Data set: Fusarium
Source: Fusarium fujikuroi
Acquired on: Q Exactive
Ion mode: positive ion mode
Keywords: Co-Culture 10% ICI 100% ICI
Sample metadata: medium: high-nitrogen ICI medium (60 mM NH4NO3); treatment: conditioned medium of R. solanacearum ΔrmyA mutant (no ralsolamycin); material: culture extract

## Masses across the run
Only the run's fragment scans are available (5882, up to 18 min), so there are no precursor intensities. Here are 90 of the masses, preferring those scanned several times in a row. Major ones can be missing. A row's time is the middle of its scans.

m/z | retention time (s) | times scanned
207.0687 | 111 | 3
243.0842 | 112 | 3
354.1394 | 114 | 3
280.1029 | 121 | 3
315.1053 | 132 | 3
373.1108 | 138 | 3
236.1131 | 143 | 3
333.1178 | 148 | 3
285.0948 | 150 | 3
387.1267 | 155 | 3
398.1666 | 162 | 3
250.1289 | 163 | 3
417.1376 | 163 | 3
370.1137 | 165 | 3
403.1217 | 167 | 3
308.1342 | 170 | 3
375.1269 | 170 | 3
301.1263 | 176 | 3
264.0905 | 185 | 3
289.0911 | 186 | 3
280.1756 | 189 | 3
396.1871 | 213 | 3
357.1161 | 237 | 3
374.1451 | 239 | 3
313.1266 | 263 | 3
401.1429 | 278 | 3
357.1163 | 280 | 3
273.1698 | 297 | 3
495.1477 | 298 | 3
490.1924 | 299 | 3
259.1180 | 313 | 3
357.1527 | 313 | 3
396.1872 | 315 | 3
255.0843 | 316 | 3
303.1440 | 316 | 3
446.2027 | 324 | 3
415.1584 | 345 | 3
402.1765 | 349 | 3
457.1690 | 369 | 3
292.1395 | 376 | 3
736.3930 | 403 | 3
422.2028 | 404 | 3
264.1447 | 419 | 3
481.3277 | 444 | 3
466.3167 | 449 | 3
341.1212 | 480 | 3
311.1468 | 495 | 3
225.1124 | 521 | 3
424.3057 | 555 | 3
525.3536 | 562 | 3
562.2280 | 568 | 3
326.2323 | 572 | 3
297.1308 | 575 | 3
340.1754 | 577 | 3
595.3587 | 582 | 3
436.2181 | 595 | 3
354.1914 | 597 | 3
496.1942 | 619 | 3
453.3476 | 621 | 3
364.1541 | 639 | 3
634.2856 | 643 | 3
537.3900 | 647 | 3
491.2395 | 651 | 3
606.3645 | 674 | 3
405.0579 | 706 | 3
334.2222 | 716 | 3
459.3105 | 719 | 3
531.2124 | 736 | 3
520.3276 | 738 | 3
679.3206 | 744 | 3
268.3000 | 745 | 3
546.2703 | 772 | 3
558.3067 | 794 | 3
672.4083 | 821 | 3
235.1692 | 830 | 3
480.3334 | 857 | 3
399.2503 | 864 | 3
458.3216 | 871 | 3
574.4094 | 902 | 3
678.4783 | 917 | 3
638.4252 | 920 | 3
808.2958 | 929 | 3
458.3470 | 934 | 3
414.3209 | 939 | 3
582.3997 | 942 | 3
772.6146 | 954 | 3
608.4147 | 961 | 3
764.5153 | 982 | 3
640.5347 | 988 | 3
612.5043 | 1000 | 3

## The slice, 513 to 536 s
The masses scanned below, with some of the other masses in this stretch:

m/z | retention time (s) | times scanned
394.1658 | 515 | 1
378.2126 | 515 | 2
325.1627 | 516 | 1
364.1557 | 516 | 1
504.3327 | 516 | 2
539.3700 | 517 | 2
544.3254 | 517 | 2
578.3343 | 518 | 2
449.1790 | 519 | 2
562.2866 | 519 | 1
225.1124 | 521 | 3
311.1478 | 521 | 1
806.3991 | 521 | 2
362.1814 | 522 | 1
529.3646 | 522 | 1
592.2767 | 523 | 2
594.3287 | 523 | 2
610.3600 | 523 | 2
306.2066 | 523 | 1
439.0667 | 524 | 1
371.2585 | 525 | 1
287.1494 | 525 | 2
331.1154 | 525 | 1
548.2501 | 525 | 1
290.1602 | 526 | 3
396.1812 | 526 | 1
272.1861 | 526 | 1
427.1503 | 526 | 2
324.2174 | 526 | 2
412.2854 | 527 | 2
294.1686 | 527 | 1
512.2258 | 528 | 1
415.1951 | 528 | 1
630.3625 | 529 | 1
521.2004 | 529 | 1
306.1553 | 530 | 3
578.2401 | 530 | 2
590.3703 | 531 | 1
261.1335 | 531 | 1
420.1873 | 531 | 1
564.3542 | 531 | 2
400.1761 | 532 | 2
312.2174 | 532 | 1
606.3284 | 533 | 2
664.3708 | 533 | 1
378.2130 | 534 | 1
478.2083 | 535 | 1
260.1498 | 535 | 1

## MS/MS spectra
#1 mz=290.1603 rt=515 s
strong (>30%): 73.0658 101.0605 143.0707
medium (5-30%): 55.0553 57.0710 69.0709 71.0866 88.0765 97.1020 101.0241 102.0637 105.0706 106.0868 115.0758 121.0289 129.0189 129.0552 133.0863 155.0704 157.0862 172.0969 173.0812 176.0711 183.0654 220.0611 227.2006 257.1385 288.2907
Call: Ion formula C13H24NO6+; adduct and structure open. Estimated probability 0.91.
Assigned peaks: 176.0711 C10H10NO2+ | 173.0812 C8H13O4+ | 172.0969 C8H14NO3+ | 157.0862 C8H13O3+ | 155.0704 C8H11O3+ | 133.0863 C6H13O3+ | 129.0552 C6H9O3+ | 129.0189 C5H5O4+ | 121.0289 C7H5O2+ | 115.0758 C6H11O2+ | 105.0706 C8H9+ | 101.0605 C5H9O2+ | 101.0241 C4H5O3+ | 97.1020 C7H13+ | 73.0658 C4H9O+ | 71.0866 C5H11+ | 69.0709 C5H9+ | 57.0710 C4H9+ | 55.0553 C4H7+

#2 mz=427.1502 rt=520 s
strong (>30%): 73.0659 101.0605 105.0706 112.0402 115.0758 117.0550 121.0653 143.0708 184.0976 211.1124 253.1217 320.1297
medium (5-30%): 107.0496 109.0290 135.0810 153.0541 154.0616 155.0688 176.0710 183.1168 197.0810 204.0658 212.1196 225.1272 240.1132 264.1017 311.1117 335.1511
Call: Low-mass fragments fit 117.0550 C5H9O3+, 112.0402 C5H6NO2+, 105.0706 C8H9+, 101.0605 C5H9O2+, 73.0659 C4H9O+. Formula candidates: C22H23N2O7+, score 0.20. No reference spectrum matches.

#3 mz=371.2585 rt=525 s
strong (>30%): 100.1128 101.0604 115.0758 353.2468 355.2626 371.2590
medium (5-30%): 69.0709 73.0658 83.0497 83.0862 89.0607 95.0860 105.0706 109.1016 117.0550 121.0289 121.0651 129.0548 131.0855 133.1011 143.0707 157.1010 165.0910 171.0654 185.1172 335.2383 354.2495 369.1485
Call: Ion formula C24H35O3+; adduct and structure open. Estimated probability 0.99.
Assigned peaks: 371.2590 C24H35O3+ (precursor) | 353.2468 C24H33O2+ | 335.2383 C24H31O+ | 185.1172 C10H17O3+ | 165.0910 C10H13O2+ | 157.1010 C12H13+ | 133.1011 C10H13+ | 131.0855 C10H11+ | 129.0548 C6H9O3+ | 121.0651 C8H9O+ | 121.0289 C7H5O2+ | 117.0550 C5H9O3+ | 115.0758 C6H11O2+ | 109.1016 C8H13+ | 105.0706 C8H9+ | 101.0604 C5H9O2+ | 95.0860 C7H11+ | 83.0862 C6H11+ | 83.0497 C5H7O+ | 73.0658 C4H9O+ | 69.0709 C5H9+

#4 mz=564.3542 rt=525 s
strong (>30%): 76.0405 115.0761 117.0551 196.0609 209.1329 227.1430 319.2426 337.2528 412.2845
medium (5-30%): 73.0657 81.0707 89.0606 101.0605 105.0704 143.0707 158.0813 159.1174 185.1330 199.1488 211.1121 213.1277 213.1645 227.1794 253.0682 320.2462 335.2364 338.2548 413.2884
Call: Best ion formula, uncertain: C31H50NO8+. Estimated probability 0.56.
Assigned peaks: 412.2845 C26H38NO3+ | 337.2528 C24H33O+ | 227.1794 C17H23+ | 227.1430 C16H19O+ | 213.1645 C16H21+ | 213.1277 C15H17O+ | 211.1121 C15H15O+ | 209.1329 C16H17+ | 199.1488 C15H19+ | 196.0609 C9H10NO4+ | 185.1330 C14H17+ | 159.1174 C12H15+ | 158.0813 C7H12NO3+ | 117.0551 C5H9O3+ | 115.0761 C6H11O2+ | 105.0704 C8H9+ | 101.0605 C5H9O2+ | 81.0707 C6H9+ | 73.0657 C4H9O+

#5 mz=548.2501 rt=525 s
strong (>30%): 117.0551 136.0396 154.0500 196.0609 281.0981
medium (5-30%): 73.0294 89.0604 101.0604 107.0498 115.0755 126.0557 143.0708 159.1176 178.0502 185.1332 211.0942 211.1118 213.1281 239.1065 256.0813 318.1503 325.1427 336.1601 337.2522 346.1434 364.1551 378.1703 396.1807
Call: Likely formula C28H37NO10 ([M+H]+, ion C28H38NO10+). A better scan would help confirm this. Estimated probability 0.85.
Assigned peaks: 396.1807 C23H26NO5+ | 378.1703 C20H26O7+• | 364.1551 C19H24O7+• | 346.1434 C19H22O6+• | 337.2522 C24H33O+ | 336.1601 C21H22NO3+ | 325.1427 C20H21O4+ | 281.0981 C21H13O+ | 256.0813 C11H14NO6+ | 239.1065 C16H15O2+ | 213.1281 C15H17O+ | 211.1118 C15H15O+ | 196.0609 C9H10NO4+ | 185.1332 C14H17+ | 178.0502 C9H8NO3+ | 159.1176 C12H15+ | 154.0500 C7H8NO3+ | 136.0396 C7H6NO2+ | 126.0557 C6H8NO2+ | 117.0551 C5H9O3+ | 115.0755 C6H11O2+ | 107.0498 C7H7O+ | 101.0604 C5H9O2+ | 89.0604 C4H9O2+ | 73.0294 C3H5O2+

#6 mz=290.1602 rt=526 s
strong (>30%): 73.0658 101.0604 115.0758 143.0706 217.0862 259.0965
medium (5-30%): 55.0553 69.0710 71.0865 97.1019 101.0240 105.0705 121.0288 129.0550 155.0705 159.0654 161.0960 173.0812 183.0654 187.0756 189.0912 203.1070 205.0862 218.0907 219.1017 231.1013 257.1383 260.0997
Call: Likely formula C13H20O6 ([M+NH4]+, ion C13H24NO6+). A better scan would help confirm this. Estimated probability 0.80.
Assigned peaks: 219.1017 C13H15O3+ | 205.0862 C12H13O3+ | 189.0912 C12H13O2+ | 187.0756 C12H11O2+ | 173.0812 C8H13O4+ | 161.0960 C11H13O+ | 159.0654 C7H11O4+ | 155.0705 C8H11O3+ | 129.0550 C6H9O3+ | 121.0288 C7H5O2+ | 115.0758 C6H11O2+ | 105.0705 C8H9+ | 101.0604 C5H9O2+ | 101.0240 C4H5O3+ | 97.1019 C7H13+ | 73.0658 C4H9O+ | 71.0865 C5H11+ | 69.0710 C5H9+ | 55.0553 C4H7+

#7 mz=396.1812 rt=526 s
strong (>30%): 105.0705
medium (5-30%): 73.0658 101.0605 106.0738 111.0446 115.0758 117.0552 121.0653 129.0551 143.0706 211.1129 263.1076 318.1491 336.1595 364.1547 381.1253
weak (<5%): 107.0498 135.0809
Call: Best ion formula, uncertain: C23H26NO5+. A better scan would help confirm this. Estimated probability 0.78.
Assigned peaks: 364.1547 C22H22NO4+ | 336.1595 C21H22NO3+ | 318.1491 C21H20NO2+ | 263.1076 C18H15O2+ | 211.1129 C15H15O+ | 135.0809 C9H11O+ | 129.0551 C6H9O3+ | 121.0653 C8H9O+ | 117.0552 C5H9O3+ | 115.0758 C6H11O2+ | 111.0446 C6H7O2+ | 107.0498 C7H7O+ | 105.0705 C8H9+ | 101.0605 C5H9O2+ | 73.0658 C4H9O+

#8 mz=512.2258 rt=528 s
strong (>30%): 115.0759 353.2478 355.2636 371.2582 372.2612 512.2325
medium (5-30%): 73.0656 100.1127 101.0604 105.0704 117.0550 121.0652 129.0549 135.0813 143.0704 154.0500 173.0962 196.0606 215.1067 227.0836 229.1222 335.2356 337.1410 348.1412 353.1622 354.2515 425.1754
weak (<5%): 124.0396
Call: Low-mass fragments fit 135.0813 C9H11O+, 117.0550 C5H9O3+, 105.0704 C8H9+, 101.0604 C5H9O2+, 100.1127 C6H14N+, 73.0656 C4H9O+. No formula scored well. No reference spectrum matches.

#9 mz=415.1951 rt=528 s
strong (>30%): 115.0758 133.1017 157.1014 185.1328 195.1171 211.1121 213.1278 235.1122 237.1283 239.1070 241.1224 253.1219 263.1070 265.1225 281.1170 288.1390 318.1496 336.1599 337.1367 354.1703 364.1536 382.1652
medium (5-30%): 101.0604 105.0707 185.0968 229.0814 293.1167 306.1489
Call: Probably not a sample metabolite as such: calcium adduct ion, CaC18H35N2O4S+. Estimated probability 0.56.

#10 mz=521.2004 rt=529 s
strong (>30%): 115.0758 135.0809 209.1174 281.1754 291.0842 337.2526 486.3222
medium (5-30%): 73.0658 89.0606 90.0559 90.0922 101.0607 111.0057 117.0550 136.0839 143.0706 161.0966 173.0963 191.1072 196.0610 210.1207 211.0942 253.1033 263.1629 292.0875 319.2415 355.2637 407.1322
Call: Low-mass fragments fit 117.0550 C5H9O3+, 101.0607 C5H9O2+, 90.0922 C4H12NO+, 90.0559 C3H8NO2+, 89.0606 C4H9O2+, 73.0658 C4H9O+. Often a marker: 89.0606 (polyethylene glycol unit); isomers are possible. No formula scored well. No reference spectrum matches.

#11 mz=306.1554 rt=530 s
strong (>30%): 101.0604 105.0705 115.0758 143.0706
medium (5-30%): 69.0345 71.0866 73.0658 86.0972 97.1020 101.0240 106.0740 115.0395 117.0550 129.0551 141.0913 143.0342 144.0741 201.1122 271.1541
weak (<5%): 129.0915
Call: Best ion formula, uncertain: C13H24NO7+. Estimated probability 0.67.
Assigned peaks: 201.1122 C10H17O4+ | 143.0342 C6H7O4+ | 141.0913 C8H13O2+ | 129.0915 C7H13O2+ | 129.0551 C6H9O3+ | 117.0550 C5H9O3+ | 115.0758 C6H11O2+ | 115.0395 C5H7O3+ | 105.0705 C8H9+ | 101.0604 C5H9O2+ | 101.0240 C4H5O3+ | 97.1020 C7H13+ | 73.0658 C4H9O+ | 71.0866 C5H11+ | 69.0345 C4H5O+

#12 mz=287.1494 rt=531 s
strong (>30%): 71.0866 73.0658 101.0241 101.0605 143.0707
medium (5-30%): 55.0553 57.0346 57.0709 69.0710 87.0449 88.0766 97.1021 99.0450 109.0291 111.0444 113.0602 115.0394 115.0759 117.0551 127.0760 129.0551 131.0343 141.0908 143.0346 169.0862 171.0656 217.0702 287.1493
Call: Low-mass fragments fit 117.0551 C5H9O3+, 115.0394 C5H7O3+, 101.0605 C5H9O2+, 101.0241 C4H5O3+, 99.0450 C5H7O2+, 97.1021 C7H13+, 88.0766 C4H10NO+, 87.0449 C4H7O2+, 73.0658 C4H9O+, 71.0866 C5H11+, 69.0710 C5H9+, 57.0709 C4H9+, 57.0346 C3H5O+, 55.0553 C4H7+. No formula scored well. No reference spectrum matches.

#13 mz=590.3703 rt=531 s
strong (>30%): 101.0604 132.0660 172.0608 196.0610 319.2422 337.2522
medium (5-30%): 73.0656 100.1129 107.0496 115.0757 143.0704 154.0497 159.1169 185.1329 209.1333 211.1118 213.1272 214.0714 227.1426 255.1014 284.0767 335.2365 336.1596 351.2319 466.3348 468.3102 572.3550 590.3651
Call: Likely formula C33H51NO8 ([M+H]+, ion C33H52NO8+). Estimated probability 0.84.
Assigned peaks: 590.3651 C33H52NO8+ (precursor) | 466.3348 C30H44NO3+ | 351.2319 C24H31O2+ | 337.2522 C24H33O+ | 336.1596 C18H24O6+• | 335.2365 C24H31O+ | 319.2422 C24H31+ | 284.0767 C12H14NO7+ | 255.1014 C16H15O3+ | 227.1426 C16H19O+ | 214.0714 C9H12NO5+ | 213.1272 C15H17O+ | 211.1118 C15H15O+ | 209.1333 C16H17+ | 196.0610 C9H10NO4+ | 185.1329 C14H17+ | 172.0608 C7H10NO4+ | 159.1169 C12H15+ | 154.0497 C7H8NO3+ | 132.0660 C5H10NO3+ | 115.0757 C6H11O2+ | 107.0496 C7H7O+ | 101.0604 C5H9O2+ | 100.1129 C6H14N+ | 73.0656 C4H9O+

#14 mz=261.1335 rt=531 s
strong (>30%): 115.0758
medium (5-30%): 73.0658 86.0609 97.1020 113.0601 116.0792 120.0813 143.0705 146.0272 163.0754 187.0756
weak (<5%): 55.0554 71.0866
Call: Losses from the precursor: C6H10O4 to 115.0758. Formula candidates: C12H21O6+, score 0.87. If right, neutral C12H20O6, [M+H]+. Under C12H21O6+: fragment formulas: 163.0754 C10H11O2+, 115.0758 C6H11O2+, 113.0601 C6H9O2+, 97.1020 C7H13+, 73.0658 C4H9O+, 71.0866 C5H11+, 55.0554 C4H7+. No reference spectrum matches.

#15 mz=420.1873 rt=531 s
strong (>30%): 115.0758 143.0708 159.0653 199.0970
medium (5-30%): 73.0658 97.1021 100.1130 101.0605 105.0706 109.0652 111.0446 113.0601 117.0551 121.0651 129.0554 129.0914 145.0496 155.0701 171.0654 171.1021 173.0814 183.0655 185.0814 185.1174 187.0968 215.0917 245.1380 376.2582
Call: Formula candidates: C18H30NO10+, score 0.56; C19H34NO5S2+, score 0.08. Under C18H30NO10+: fragment formulas: 245.1380 C12H21O5+, 215.0917 C10H15O5+, 199.0970 C10H15O4+, 187.0968 C9H15O4+, 185.1174 C10H17O3+, 185.0814 C9H13O4+, 183.0655 C9H11O4+, 173.0814 C8H13O4+, 171.1021 C9H15O3+, 171.0654 C8H11O4+, 159.0653 C7H11O4+, 155.0701 C8H11O3+, 145.0496 C6H9O4+, 129.0914 C7H13O2+, 129.0554 C6H9O3+, 121.0651 C8H9O+, 117.0551 C5H9O3+, 115.0758 C6H11O2+, 113.0601 C6H9O2+, 111.0446 C6H7O2+, 109.0652 C7H9O+, 105.0706 C8H9+, 101.0605 C5H9O2+, 97.1021 C7H13+, 73.0658 C4H9O+. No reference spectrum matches.

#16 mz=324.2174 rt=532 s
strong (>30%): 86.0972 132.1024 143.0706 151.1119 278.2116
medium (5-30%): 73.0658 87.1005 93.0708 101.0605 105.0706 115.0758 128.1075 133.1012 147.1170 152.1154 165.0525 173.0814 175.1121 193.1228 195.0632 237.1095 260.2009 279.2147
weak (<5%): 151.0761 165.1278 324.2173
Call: C18H29NO4, [M+H]+: JA-L-Ile or an isomer (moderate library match). CCC=CCC1C(=O)CCC1CC(=O)NC(C(=O)O)C(C)CC.
Assigned peaks: 324.2173 C18H30NO4+ (precursor) | 278.2116 C17H28NO2+ | 260.2009 C17H26NO+ | 193.1228 C12H17O2+ | 175.1121 C12H15O+ | 165.1278 C11H17O+ | 151.1119 C10H15O+ | 151.0761 C9H11O2+ | 147.1170 C11H15+ | 133.1012 C10H13+ | 132.1024 C6H14NO2+ | 128.1075 C7H14NO+ | 105.0706 C8H9+ | 93.0708 C7H9+ | 86.0972 C5H12N+

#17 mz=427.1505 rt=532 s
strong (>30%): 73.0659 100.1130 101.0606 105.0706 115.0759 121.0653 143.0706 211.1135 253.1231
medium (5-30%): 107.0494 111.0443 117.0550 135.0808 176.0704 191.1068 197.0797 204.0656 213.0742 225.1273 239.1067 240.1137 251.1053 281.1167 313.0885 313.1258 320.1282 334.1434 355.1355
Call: Low-mass fragments fit 117.0550 C5H9O3+, 105.0706 C8H9+, 101.0606 C5H9O2+, 100.1130 C6H14N+, 73.0659 C4H9O+. No formula scored well. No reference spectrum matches.

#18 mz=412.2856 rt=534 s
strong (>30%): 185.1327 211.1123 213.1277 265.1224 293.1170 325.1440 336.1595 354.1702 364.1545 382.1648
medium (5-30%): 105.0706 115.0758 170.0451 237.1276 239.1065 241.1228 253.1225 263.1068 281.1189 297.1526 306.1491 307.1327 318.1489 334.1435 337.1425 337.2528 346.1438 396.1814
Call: Best ion formula, uncertain: C26H38NO3+. Much of the strong signal is not assigned to this ion.

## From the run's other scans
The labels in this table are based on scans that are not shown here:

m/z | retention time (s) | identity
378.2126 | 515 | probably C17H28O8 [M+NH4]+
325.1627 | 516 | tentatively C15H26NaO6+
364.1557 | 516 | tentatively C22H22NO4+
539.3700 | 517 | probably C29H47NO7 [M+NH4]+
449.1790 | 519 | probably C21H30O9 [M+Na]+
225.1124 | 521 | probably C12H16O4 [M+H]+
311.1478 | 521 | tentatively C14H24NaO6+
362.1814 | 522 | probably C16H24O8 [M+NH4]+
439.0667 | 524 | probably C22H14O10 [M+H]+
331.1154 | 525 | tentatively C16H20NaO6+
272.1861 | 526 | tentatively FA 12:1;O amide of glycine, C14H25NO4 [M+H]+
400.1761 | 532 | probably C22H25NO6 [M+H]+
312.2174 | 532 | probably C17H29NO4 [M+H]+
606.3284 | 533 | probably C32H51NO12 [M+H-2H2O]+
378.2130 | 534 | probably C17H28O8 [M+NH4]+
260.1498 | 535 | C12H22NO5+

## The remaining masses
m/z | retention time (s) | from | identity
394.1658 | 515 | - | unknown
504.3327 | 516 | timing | probably [M+H-H2O]+ of the molecule that gives 539.3700 (C29H47NO7)
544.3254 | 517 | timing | probably [M+Na]+ of the molecule that gives 539.3700 (C29H47NO7)
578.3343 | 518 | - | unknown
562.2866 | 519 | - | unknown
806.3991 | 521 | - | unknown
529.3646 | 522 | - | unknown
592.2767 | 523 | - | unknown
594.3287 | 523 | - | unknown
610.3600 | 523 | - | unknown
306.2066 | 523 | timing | probably [M+H-H2O]+ of the molecule that gives 324.2174 (tentatively JA-L-Ile or an isomer)
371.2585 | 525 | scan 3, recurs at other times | C24H35O3+ (perhaps background, or a peak's tail)
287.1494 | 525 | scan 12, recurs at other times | unknown (perhaps background, or a peak's tail)
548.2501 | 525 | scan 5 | probably C28H37NO10 [M+H]+
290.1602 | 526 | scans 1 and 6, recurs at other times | probably C13H20O6 [M+NH4]+ (perhaps background, or a peak's tail)
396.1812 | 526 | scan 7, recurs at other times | tentatively C23H26NO5+ (perhaps background, or a peak's tail)
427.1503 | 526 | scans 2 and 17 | unknown
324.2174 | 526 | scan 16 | tentatively JA-L-Ile or an isomer, C18H29NO4 [M+H]+
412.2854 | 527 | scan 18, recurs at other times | tentatively C26H38NO3+ (the spectrum may be mixed) (perhaps background, or a peak's tail)
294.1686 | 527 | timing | probably [M+Na]+ of the molecule that gives 272.1861 (tentatively FA 12:1;O amide of glycine)
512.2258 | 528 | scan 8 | unknown
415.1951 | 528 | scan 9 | probably a calcium adduct ion
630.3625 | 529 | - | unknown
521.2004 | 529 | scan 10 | unknown
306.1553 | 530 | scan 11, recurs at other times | tentatively C13H24NO7+ (perhaps background, or a peak's tail)
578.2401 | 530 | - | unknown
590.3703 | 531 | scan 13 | probably C33H51NO8 [M+H]+
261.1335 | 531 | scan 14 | unknown
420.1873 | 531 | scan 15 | unknown
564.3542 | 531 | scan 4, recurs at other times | tentatively C31H50NO8+ (perhaps background, or a peak's tail)
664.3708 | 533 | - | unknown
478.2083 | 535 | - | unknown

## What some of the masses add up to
- At 517 s, 3 masses probably come from one molecule, C29H47NO7: 539.3700 [M+NH4]+, 544.3254 [M+Na]+ and 504.3327 [M+H-H2O]+.
- At 526 s, 2 masses probably come from one molecule, tentatively FA 12:1;O amide of glycine (C14H25NO4): 272.1861 [M+H]+ and 294.1686 [M+Na]+.
- At 526 s, 2 masses probably come from one molecule, tentatively JA-L-Ile or an isomer (C18H29NO4): 324.2174 [M+H]+ and 306.2066 [M+H-H2O]+.